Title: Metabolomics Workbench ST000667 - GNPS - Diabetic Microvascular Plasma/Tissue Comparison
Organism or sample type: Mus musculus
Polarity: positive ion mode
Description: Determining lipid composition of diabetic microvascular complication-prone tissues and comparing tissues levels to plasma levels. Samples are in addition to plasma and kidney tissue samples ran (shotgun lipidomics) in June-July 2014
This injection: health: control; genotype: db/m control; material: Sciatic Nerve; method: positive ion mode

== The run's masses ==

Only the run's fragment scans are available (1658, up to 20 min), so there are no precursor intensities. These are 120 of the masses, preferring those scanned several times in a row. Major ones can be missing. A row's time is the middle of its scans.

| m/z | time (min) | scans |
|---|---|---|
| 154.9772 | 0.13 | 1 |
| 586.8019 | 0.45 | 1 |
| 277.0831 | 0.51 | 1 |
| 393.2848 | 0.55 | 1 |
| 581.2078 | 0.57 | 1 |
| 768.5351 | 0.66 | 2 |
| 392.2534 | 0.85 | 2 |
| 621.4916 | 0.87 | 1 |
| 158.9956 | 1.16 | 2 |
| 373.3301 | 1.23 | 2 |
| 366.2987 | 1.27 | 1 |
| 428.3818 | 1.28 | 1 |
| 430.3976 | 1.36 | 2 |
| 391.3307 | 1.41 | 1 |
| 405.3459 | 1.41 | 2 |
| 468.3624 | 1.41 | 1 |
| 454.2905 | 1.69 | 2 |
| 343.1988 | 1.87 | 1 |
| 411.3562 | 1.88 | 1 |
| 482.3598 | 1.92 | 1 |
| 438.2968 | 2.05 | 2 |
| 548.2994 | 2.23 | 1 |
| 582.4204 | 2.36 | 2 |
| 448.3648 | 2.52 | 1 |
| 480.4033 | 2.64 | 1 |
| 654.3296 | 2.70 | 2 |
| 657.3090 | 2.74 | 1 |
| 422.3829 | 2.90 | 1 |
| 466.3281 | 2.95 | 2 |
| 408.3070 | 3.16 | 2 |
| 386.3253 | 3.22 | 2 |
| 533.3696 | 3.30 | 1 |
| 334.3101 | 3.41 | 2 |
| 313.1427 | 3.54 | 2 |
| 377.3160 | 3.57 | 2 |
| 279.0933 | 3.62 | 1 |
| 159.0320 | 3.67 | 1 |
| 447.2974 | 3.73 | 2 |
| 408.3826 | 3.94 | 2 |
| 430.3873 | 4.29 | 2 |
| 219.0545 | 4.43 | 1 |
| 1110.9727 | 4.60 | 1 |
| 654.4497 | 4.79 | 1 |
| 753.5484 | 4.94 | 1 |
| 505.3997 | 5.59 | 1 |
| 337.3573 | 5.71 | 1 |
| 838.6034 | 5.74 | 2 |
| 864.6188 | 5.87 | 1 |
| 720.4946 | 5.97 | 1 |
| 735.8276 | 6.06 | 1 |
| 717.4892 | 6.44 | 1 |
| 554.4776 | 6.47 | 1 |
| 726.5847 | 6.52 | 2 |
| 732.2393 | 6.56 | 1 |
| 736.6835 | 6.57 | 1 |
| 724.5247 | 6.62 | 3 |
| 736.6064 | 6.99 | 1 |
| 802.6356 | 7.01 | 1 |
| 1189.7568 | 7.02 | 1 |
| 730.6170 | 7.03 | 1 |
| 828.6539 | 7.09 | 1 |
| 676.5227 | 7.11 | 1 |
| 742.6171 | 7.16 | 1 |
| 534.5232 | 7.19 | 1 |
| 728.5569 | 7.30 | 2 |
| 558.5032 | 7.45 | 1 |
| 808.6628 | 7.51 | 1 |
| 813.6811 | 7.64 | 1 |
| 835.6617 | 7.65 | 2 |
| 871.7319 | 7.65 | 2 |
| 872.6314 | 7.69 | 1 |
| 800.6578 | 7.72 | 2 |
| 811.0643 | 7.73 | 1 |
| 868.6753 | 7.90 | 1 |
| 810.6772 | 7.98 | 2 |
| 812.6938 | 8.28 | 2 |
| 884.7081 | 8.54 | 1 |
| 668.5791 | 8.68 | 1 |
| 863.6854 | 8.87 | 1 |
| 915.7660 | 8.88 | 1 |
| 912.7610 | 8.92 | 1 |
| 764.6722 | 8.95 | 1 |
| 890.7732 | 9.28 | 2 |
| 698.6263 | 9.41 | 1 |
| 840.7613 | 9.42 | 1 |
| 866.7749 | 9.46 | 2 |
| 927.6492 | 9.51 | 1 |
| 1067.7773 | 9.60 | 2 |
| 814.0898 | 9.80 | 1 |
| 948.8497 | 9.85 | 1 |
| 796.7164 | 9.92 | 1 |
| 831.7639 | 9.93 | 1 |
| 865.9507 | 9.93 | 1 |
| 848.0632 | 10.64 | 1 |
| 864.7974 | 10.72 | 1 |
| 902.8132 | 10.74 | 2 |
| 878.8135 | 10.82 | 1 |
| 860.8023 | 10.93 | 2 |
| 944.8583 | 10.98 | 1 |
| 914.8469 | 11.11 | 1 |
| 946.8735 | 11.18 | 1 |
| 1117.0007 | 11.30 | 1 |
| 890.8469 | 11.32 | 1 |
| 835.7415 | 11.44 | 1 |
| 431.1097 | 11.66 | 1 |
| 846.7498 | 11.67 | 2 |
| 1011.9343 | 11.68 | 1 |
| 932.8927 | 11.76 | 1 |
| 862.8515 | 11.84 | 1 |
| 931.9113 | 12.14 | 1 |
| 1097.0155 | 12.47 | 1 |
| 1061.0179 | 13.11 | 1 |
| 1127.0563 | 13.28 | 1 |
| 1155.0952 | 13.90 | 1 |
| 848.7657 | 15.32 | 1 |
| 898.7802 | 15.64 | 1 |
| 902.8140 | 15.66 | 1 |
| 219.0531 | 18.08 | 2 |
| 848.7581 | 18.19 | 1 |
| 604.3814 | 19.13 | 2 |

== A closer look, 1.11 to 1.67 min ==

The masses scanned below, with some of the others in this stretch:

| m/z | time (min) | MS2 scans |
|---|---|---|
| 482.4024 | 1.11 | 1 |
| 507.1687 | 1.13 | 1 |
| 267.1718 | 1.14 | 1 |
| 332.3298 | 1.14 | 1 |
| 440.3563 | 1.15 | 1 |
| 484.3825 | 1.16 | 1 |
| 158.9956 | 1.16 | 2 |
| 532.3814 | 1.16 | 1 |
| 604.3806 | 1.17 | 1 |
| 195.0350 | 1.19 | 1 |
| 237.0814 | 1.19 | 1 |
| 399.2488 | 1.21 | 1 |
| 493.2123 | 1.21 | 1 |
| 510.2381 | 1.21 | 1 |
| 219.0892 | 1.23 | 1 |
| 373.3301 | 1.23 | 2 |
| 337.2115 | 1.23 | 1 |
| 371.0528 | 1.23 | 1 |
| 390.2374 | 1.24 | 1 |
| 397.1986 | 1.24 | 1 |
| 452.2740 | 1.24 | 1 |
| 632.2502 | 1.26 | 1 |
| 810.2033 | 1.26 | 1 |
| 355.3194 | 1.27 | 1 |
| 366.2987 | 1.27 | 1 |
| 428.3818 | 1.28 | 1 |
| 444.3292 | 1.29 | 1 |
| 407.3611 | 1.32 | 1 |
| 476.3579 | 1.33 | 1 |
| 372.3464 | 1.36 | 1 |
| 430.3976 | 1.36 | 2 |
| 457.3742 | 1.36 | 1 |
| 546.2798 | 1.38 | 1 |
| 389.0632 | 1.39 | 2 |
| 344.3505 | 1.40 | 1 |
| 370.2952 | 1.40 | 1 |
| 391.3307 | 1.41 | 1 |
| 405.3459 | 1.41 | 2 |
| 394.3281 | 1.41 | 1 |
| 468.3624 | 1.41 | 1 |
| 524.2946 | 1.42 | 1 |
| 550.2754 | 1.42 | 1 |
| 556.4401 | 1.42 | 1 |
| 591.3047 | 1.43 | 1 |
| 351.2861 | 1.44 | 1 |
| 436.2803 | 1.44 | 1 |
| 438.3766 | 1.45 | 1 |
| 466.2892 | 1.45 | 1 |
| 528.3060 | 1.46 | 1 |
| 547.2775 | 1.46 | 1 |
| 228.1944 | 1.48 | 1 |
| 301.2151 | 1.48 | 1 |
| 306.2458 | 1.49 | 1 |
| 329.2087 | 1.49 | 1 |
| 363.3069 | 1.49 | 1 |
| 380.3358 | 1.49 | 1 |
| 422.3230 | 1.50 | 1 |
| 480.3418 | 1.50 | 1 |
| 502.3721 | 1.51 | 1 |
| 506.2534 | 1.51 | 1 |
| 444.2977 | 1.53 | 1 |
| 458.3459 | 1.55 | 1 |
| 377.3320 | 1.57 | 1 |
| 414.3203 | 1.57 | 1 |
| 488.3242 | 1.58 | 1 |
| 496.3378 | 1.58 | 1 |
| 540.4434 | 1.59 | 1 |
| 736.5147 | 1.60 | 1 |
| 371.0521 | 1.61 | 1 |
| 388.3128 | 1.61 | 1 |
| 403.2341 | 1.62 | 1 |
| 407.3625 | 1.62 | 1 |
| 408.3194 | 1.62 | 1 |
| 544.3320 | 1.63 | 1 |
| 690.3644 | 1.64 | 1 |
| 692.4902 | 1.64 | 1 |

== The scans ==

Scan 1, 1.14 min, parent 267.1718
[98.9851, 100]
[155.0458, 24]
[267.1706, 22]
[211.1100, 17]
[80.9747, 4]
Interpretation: [M+H]+ of C12H27O4P: Tributyl phosphate, CCCCOP(=O)(OCCCC)OCCCC. Class: Organic phosphoric acids and derivatives.
Peak formulas, by exact mass:
- 98.9851: H4O4P+
- 155.0458: C4H12O4P+
- 211.1100: C8H20O4P+ from *OP(=O)(OCCCC)OCCCC
- 267.1706: C12H28O4P+ precursor
Structure candidates for C12H27O4P [M+H]+, most likely first:
- Tributyl phosphate, CCCCOP(=O)(OCCCC)OCCCC: 0.92
- something else: 0.08

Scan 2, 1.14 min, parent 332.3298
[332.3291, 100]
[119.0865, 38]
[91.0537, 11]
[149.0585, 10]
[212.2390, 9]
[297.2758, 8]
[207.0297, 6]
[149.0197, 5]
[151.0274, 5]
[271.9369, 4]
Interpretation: [M]+ of C23H42N; a weak lead is dodecyl-[(4-ethylphenyl)methyl]-dimethylazanium, CCCCCCCCCCCC[N+](C)(C)Cc1ccc(CC)cc1 or something close to it.

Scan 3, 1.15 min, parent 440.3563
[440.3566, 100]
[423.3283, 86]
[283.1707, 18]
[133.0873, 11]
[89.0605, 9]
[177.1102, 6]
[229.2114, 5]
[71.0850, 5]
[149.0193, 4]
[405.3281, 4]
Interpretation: Tentative composition C22H50NO7+. This scan alone may not settle the call.

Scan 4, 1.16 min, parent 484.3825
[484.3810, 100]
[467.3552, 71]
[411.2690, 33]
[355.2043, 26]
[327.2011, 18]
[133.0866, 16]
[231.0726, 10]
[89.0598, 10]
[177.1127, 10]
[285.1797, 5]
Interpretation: [M+NH4]+ of C24H50O8; a weak lead is CCCCCCCCCCOCCOCCOCCOCCOCCOCCOCCO or something close to it. This scan alone may not settle the call.
Peak formulas, by exact mass:
- 89.0598: C4H9O2+
- 133.0866: C6H13O3+
- 177.1127: C8H17O4+
- 327.2011: C14H31O8+
- 467.3552: C24H51O8+ (loss of NH3)
- 484.3810: C24H54NO8+ precursor

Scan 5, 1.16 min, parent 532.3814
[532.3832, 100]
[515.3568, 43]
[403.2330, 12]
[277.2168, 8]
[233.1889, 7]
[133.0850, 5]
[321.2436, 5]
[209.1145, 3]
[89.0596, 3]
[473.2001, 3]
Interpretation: [M+NH4]+ of C28H50O8, probably CC(C)(C)CC(C)(C)c1ccc(OCCOCCOCCOCCOCCOCCOCCO)cc1.
Peak formulas, by exact mass:
- 233.1889: C16H25O+ from *CCOc1ccc(C(C)(C)CC(C)(C)C)cc1
- 277.2168: C18H29O2+ from *CCOCCOc1ccc(C(C)(C)CC(C)(C)C)cc1
- 403.2330: C20H35O8+ from *c1ccc(OCCOCCOCCOCCOCCOCCOCCO)cc1
- 515.3568: C28H51O8+ (loss of NH3)
- 532.3832: C28H54NO8+ precursor
Structure candidates for C28H50O8 [M+NH4]+, most likely first:
- CC(C)(C)CC(C)(C)c1ccc(OCCOCCOCCOCCOCCOCCOCCO)cc1: 0.73
- CCCCCC(C)(C)c1ccc(OCCOCCOCCOCCOCCOCCOCCO)cc1: 0.03
- something else: 0.24

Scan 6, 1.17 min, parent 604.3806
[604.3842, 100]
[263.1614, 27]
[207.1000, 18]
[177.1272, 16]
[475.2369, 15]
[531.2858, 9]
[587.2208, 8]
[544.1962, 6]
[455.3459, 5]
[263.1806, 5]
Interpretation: Ion formula C34H54NO8+; adduct and structure open. This scan alone may not settle the call.

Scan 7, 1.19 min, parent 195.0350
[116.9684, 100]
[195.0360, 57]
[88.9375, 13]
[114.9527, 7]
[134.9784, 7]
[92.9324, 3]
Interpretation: Likely inorganic or metal-containing ion.

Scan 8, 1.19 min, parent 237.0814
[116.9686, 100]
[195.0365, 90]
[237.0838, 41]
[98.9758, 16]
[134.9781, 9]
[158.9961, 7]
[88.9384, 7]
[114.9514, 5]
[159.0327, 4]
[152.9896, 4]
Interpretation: Likely inorganic or metal-containing ion.

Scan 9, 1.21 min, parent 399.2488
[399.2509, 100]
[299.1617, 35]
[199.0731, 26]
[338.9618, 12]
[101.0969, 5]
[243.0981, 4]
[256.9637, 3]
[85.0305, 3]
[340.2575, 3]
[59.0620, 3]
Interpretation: Tri(butoxyethyl)phosphate, CCCCOCCOP(=O)(OCCOCCCC)OCCOCCCC or a close isomer (C18H39O7P, [M+H]+). Class: Organic phosphoric acids and derivatives.
Peak formulas, by exact mass:
- 101.0969: C6H13O+
- 199.0731: C6H16O5P+
- 243.0981: C8H20O6P+
- 299.1617: C12H28O6P+
- 399.2509: C18H40O7P+ precursor
Structure candidates for C18H39O7P [M+H]+, most likely first:
- Tri(butoxyethyl)phosphate, CCCCOCCOP(=O)(OCCOCCCC)OCCOCCCC: 0.47
- something else: 0.53

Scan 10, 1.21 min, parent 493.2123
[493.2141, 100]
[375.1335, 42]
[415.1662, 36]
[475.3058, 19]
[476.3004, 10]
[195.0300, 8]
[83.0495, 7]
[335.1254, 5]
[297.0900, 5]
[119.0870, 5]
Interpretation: Neutral losses: C6H6 to 415.1662. By mass alone: 83.0495 C5H7O+.

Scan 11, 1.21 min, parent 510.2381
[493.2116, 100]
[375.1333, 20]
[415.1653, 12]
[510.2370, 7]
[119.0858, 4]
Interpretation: Candidate ion formulas, none certain: C31H32N3O4+, score 0.22.

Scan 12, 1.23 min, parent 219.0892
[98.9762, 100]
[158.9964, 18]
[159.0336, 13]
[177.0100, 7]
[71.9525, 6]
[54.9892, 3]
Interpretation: Likely metal adduct ion.

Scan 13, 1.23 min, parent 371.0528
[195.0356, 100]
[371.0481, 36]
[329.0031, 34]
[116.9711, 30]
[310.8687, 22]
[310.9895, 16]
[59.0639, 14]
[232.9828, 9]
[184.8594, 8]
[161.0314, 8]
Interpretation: Likely metal adduct ion.

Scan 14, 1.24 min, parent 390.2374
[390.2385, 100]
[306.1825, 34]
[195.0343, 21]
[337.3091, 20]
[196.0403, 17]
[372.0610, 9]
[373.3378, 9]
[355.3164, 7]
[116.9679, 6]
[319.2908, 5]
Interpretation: Unknown.

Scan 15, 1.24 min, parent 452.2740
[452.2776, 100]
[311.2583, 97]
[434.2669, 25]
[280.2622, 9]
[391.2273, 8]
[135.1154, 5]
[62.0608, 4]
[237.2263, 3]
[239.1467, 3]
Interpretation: Level 3: LPE 16:1 | C21H42NO7P | [M+H]+. Double-bond position and branching are not determined.
Peak formulas, by exact mass:
- 280.2622: C18H34NO+
- 311.2583: C19H35O3+
- 434.2669: C21H41NO6P+ (loss of H2O)
- 452.2776: C21H43NO7P+ precursor

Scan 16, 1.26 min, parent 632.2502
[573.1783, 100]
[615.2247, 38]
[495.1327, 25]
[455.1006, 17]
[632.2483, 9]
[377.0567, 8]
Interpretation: Candidate ion formulas, none certain: C28H42NO15+, score 0.66; C32H42NO10S+, score 0.20. Top candidate: [M+NH4]+ of C28H38O15. Under C28H42NO15+: assigned product ions: 615.2247 C28H39O15+, 573.1783 C25H33O15+, 495.1327 C19H27O15+, 455.1006 C16H23O15+, 377.0567 C10H17O15+. Neutral losses: NH3 to 615.2247, C3H9N to 573.1783.

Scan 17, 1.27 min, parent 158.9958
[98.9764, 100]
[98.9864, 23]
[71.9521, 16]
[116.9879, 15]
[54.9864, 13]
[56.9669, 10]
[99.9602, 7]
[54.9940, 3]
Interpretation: Likely inorganic or metal-containing ion.

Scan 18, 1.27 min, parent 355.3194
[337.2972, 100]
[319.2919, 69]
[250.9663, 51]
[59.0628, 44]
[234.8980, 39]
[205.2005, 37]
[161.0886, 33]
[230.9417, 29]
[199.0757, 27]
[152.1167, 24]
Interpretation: Tentative composition C22H43O3+. This ion alone may not settle the call.

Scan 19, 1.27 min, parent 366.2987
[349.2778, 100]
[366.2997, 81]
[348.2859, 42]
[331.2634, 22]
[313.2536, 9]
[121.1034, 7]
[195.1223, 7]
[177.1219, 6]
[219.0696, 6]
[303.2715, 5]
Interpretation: Ion formula C22H40NO3+; adduct and structure open.

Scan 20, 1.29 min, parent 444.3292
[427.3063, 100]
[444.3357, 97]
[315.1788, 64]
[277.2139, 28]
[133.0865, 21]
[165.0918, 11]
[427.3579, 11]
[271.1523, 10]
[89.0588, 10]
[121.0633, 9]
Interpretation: Candidate ion formulas, none certain: C24H46NO6+, score 0.87. Top candidate: [M+NH4]+ of C24H42O6. Under C24H46NO6+: assigned product ions: 427.3063 C24H43O6+, 315.1788 C16H27O6+, 271.1523 C14H23O5+, 165.0918 C10H13O2+. Neutral losses: NH3 to 427.3063.

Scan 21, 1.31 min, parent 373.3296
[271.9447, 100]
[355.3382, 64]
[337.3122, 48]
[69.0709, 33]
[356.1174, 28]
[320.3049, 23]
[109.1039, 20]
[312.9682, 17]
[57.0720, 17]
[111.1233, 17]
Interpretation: Tentative composition C22H45O4+.

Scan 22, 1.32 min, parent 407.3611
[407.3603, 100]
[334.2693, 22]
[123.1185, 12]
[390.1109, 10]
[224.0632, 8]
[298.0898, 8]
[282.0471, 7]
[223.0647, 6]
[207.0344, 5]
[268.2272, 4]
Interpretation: Tentative composition C25H47N2O2+.

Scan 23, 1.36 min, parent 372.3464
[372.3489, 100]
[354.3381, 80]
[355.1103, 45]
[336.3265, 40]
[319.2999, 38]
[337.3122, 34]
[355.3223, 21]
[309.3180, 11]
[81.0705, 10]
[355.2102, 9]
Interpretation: Tentative composition C22H46NO3+. This scan alone may not settle the call.
Peak formulas, by exact mass:
- 81.0705: C6H9+
- 319.2999: C22H39O+ (loss of 2 H2O + NH3)
- 336.3265: C22H42NO+ (loss of 2 H2O)
- 337.3122: C22H41O2+ (loss of H2O + NH3)
- 354.3381: C22H44NO2+ (loss of H2O)
- 355.3223: C22H43O3+ (loss of NH3)
- 372.3489: C22H46NO3+ precursor

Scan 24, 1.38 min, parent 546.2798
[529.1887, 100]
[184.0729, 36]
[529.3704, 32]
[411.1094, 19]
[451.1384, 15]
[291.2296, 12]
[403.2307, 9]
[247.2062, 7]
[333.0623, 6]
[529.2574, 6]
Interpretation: Tentative composition C24H46NNaO9P+. This ion alone may not settle the call.

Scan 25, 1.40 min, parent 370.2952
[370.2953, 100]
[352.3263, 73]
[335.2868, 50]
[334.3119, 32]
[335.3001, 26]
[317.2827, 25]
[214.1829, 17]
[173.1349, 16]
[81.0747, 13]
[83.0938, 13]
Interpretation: Tentative composition C21H40NO4+. The call may need more than this one scan. Much of the strong signal is not assigned to this ion.

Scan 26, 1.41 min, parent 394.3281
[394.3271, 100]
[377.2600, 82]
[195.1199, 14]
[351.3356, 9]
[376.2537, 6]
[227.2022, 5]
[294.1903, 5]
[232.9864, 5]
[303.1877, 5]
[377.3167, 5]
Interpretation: Tentative composition C22H45NNaO3+. This ion alone may not settle the call.

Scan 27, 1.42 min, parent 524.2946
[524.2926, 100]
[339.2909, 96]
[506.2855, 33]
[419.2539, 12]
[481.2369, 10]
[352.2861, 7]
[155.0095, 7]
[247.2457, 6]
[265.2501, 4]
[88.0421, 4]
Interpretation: Tentative: LPS 18:1 (C24H46NO9P, [M+H]+).
Peak formulas, by exact mass:
- 155.0095: C3H8O5P+
- 339.2909: C21H39O3+
- 352.2861: C21H38NO3+
- 419.2539: C21H40O6P+
- 506.2855: C24H45NO8P+ (loss of H2O)
- 524.2926: C24H47NO9P+ precursor

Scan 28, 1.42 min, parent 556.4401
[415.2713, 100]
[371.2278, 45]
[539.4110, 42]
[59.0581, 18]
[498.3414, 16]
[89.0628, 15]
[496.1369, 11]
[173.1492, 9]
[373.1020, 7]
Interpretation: Tentative composition C28H62NO9+.

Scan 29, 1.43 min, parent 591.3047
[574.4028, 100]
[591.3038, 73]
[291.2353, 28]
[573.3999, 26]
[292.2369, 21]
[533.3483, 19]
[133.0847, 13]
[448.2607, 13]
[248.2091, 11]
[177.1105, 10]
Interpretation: Tentative composition C30H49NaO8P+. This ion alone may not settle the call.

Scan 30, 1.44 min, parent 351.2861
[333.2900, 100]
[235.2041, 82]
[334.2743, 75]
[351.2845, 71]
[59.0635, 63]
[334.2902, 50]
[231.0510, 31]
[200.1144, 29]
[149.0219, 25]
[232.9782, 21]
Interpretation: Ion formula C22H39O3+; adduct and structure open. This scan alone may not settle the call.

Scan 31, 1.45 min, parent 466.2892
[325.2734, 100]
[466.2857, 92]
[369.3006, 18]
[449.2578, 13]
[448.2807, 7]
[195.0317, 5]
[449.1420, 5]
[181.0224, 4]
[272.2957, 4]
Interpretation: LPE 17:1, C22H44NO7P, [M+H]+; lysophosphatidylethanolamine by its class-specific fragments. Double-bond position and branching are not determined.
Peak formulas, by exact mass:
- 325.2734: C20H37O3+
- 369.3006: C22H41O4+ (loss of H4NO3P)
- 448.2807: C22H43NO6P+ (loss of H2O)

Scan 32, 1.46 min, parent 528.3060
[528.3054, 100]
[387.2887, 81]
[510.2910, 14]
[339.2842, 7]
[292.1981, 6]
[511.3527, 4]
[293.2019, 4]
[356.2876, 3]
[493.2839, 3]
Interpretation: [M+H]+ of LPE 22:5, C27H46NO7P (rule-based lipid annotation).
Peak formulas, by exact mass:
- 387.2887: C25H39O3+
- 528.3054: C27H47NO7P+ precursor

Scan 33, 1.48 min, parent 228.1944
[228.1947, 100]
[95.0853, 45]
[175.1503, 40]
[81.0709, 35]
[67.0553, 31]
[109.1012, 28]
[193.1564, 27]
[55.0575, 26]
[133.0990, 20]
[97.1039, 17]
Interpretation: Ion formula C13H26NO2+; adduct and structure open. This scan alone may not settle the call.

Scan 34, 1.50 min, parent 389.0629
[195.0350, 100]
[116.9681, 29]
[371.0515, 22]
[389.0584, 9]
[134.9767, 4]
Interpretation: The ion at 195.0350 would be the monomer if this is a proton-bound dimer.

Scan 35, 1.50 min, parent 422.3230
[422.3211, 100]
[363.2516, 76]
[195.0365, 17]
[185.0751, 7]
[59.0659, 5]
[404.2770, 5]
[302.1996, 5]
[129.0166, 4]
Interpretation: Ion C23H45NNaO4+, likely [M+Na]+ of C23H45NO4; structure open. This ion alone may not settle the call.
Peak formulas, by exact mass:
- 129.0166: C3H6NaO4+
- 363.2516: C20H36NaO4+ (loss of C3H9N)
- 422.3211: C23H45NNaO4+ precursor

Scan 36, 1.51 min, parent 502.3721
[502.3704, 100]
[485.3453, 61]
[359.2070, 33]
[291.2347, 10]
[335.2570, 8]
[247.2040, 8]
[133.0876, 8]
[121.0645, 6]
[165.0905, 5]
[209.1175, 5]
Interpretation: Ion C27H52NO7+, likely [M+NH4]+ of C27H48O7; structure open. Class: Benzene and substituted derivatives.
Peak formulas, by exact mass:
- 121.0645: C8H9O+
- 165.0905: C10H13O2+
- 209.1175: C12H17O3+
- 247.2040: C17H27O+
- 359.2070: C18H31O7+
- 485.3453: C27H49O7+ (loss of NH3)
- 502.3704: C27H52NO7+ precursor
Structure candidates for C27H48O7 [M+NH4]+, most likely first:
- CCCCCCC(C)(C)c1ccc(OCCOCCOCCOCCOCCOCCO)cc1: 0.13
- CCCCCCCCCc1ccc(OCCOCCOCCOCCOCCOCCO)cc1: 0.12
- something else: 0.75

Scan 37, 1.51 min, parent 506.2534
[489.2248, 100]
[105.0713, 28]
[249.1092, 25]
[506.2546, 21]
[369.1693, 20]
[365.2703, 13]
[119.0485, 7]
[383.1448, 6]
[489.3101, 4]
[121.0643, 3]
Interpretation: Tentative composition C30H36NO6+.
Peak formulas, by exact mass:
- 119.0485: C8H7O+
- 369.1693: C22H25O5+
- 489.2248: C30H33O6+ (loss of NH3)
- 506.2546: C30H36NO6+ precursor

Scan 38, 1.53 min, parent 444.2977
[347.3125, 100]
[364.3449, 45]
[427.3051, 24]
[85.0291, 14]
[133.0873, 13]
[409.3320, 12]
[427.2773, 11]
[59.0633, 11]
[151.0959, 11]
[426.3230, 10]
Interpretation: Tentative composition C20H46NO7S+. This scan alone may not settle the call.

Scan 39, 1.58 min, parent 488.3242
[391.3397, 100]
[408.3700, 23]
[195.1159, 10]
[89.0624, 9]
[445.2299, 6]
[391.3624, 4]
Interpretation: [M+NH4]+ of C22H46O8S; a weak lead is CCCCCCCCCCCCCCOCCOCCOCCOCCOS(=O)(=O)O or something close to it.
Peak formulas, by exact mass:
- 195.1159: C15H15+
- 391.3397: C22H47O5+ (loss of H3NO3S)

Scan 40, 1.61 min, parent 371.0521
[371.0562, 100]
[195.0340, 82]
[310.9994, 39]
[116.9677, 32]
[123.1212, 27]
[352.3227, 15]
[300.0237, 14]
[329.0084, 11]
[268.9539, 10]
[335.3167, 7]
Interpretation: Likely metal adduct ion. This scan alone may not settle the call.

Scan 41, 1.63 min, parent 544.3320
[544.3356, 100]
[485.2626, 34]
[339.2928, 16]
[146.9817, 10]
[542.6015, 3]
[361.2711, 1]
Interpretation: Ion C26H52NNaO7P+, likely [M+Na]+ of C26H52NO7P; structure open.
Peak formulas, by exact mass:
- 146.9817: C2H5NaO4P+
- 339.2928: C24H37N+•
- 361.2711: C21H38NaO3+
- 485.2626: C23H43NaO7P+ (loss of C3H9N)
- 544.3356: C26H52NNaO7P+ precursor

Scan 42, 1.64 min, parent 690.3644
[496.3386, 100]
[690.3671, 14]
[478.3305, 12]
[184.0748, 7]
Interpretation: Candidate ion formulas, none certain: C33H56NO14+, score 0.18.

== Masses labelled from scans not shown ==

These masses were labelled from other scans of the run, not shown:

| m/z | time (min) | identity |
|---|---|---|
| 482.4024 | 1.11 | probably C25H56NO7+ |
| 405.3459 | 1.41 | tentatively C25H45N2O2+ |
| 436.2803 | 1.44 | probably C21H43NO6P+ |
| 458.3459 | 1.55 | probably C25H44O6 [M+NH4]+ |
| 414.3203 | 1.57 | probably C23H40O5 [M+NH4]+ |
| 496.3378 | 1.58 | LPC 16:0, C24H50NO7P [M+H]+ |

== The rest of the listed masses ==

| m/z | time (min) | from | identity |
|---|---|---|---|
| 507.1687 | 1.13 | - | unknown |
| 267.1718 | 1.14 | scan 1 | Tributyl phosphate, C12H27O4P [M+H]+, usually a lab contaminant |
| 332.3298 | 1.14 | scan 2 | tentatively dodecyl-[(4-ethylphenyl)methyl]-dimethylazanium or an isomer, C23H42N [M]+, usually a lab contaminant |
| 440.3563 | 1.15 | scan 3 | tentatively C22H50NO7+ |
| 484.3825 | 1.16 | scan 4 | tentatively CCCCCCCCCCOCCOCCOCCOCCOCCOCCOCCO or an isomer, C24H50O8 [M+NH4]+, usually a lab contaminant |
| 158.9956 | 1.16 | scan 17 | probably an inorganic or metal-containing ion |
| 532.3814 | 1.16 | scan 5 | likely CC(C)(C)CC(C)(C)c1ccc(OCCOCCOCCOCCOCCOCCOCCO)cc1, C28H50O8 [M+NH4]+, usually a lab contaminant |
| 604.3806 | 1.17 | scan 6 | probably C34H54NO8+ |
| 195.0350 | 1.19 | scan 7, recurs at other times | probably an inorganic or metal-containing ion (perhaps background, or a peak's tail) |
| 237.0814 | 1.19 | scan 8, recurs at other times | probably an inorganic or metal-containing ion (perhaps background, or a peak's tail) |
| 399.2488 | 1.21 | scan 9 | Tri(butoxyethyl)phosphate or an isomer, C18H39O7P [M+H]+, usually a lab contaminant |
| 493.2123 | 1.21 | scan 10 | unknown |
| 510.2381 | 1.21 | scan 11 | unknown |
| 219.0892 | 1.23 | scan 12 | probably a metal adduct ion |
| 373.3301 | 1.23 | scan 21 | tentatively C22H45O4+ |
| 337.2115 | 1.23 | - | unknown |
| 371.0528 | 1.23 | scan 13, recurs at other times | probably a metal adduct ion (perhaps background, or a peak's tail) |
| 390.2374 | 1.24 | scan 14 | unknown |
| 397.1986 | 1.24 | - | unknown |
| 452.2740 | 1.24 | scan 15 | LPE 16:1, C21H42NO7P [M+H]+ |
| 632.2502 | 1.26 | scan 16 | unknown |
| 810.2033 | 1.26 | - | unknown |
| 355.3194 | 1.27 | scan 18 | tentatively C22H43O3+ |
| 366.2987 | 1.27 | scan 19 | probably C22H40NO3+ |
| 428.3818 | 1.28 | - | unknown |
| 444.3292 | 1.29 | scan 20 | unknown |
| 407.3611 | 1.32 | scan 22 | tentatively C25H47N2O2+ |
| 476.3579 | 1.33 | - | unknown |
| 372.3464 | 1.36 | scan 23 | tentatively C22H46NO3+ |
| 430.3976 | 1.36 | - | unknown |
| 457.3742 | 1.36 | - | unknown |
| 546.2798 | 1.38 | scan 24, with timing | probably [M+Na]+ of the molecule that gives 524.2946 (tentatively LPS 18:1 or an isomer) |
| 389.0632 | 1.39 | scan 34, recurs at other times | unknown (perhaps background, or a peak's tail) |
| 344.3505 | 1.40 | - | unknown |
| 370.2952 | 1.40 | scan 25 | tentatively C21H40NO4+ (the spectrum may be mixed) |
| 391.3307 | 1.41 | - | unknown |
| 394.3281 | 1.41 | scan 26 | tentatively C22H45NNaO3+ |
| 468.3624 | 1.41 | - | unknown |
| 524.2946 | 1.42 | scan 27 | tentatively LPS 18:1 or an isomer, C24H46NO9P [M+H]+ |
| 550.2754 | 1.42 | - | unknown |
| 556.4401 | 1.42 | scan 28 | tentatively C28H62NO9+ |
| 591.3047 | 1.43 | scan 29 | tentatively C30H49NaO8P+ |
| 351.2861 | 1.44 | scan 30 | probably C22H39O3+ |
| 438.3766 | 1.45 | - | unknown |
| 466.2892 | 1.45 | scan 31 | LPE 17:1, C22H44NO7P [M+H]+ |
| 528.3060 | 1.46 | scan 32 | LPE 22:5, C27H46NO7P [M+H]+ |
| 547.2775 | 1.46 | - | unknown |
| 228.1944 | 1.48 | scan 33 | probably C13H26NO2+ |
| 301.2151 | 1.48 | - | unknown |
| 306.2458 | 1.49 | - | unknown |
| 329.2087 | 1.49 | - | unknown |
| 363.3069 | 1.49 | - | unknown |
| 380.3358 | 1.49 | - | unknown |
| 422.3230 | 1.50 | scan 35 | probably C23H45NO4 [M+Na]+ |
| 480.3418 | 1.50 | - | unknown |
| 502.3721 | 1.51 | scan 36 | probably C27H48O7 [M+NH4]+ |
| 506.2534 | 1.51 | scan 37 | tentatively C30H36NO6+ |
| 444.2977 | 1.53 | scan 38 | tentatively C20H46NO7S+ |
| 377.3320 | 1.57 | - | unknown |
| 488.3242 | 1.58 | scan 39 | tentatively CCCCCCCCCCCCCCOCCOCCOCCOCCOS(=O)(=O)O or an isomer, C22H46O8S [M+NH4]+, usually a lab contaminant |
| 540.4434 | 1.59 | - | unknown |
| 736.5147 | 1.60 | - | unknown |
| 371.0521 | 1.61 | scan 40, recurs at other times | probably a metal adduct ion (perhaps background, or a peak's tail) |
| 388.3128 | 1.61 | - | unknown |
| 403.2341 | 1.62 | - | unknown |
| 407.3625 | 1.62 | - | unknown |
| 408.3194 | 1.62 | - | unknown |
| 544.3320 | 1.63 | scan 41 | probably C26H52NO7P [M+Na]+ |
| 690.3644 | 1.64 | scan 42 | unknown |
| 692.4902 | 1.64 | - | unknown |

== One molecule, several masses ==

- At 1.42 min, 2 masses probably come from one molecule, tentatively LPS 18:1 or an isomer (C24H46NO9P): 524.2946 [M+H]+ and 546.2798 [M+Na]+.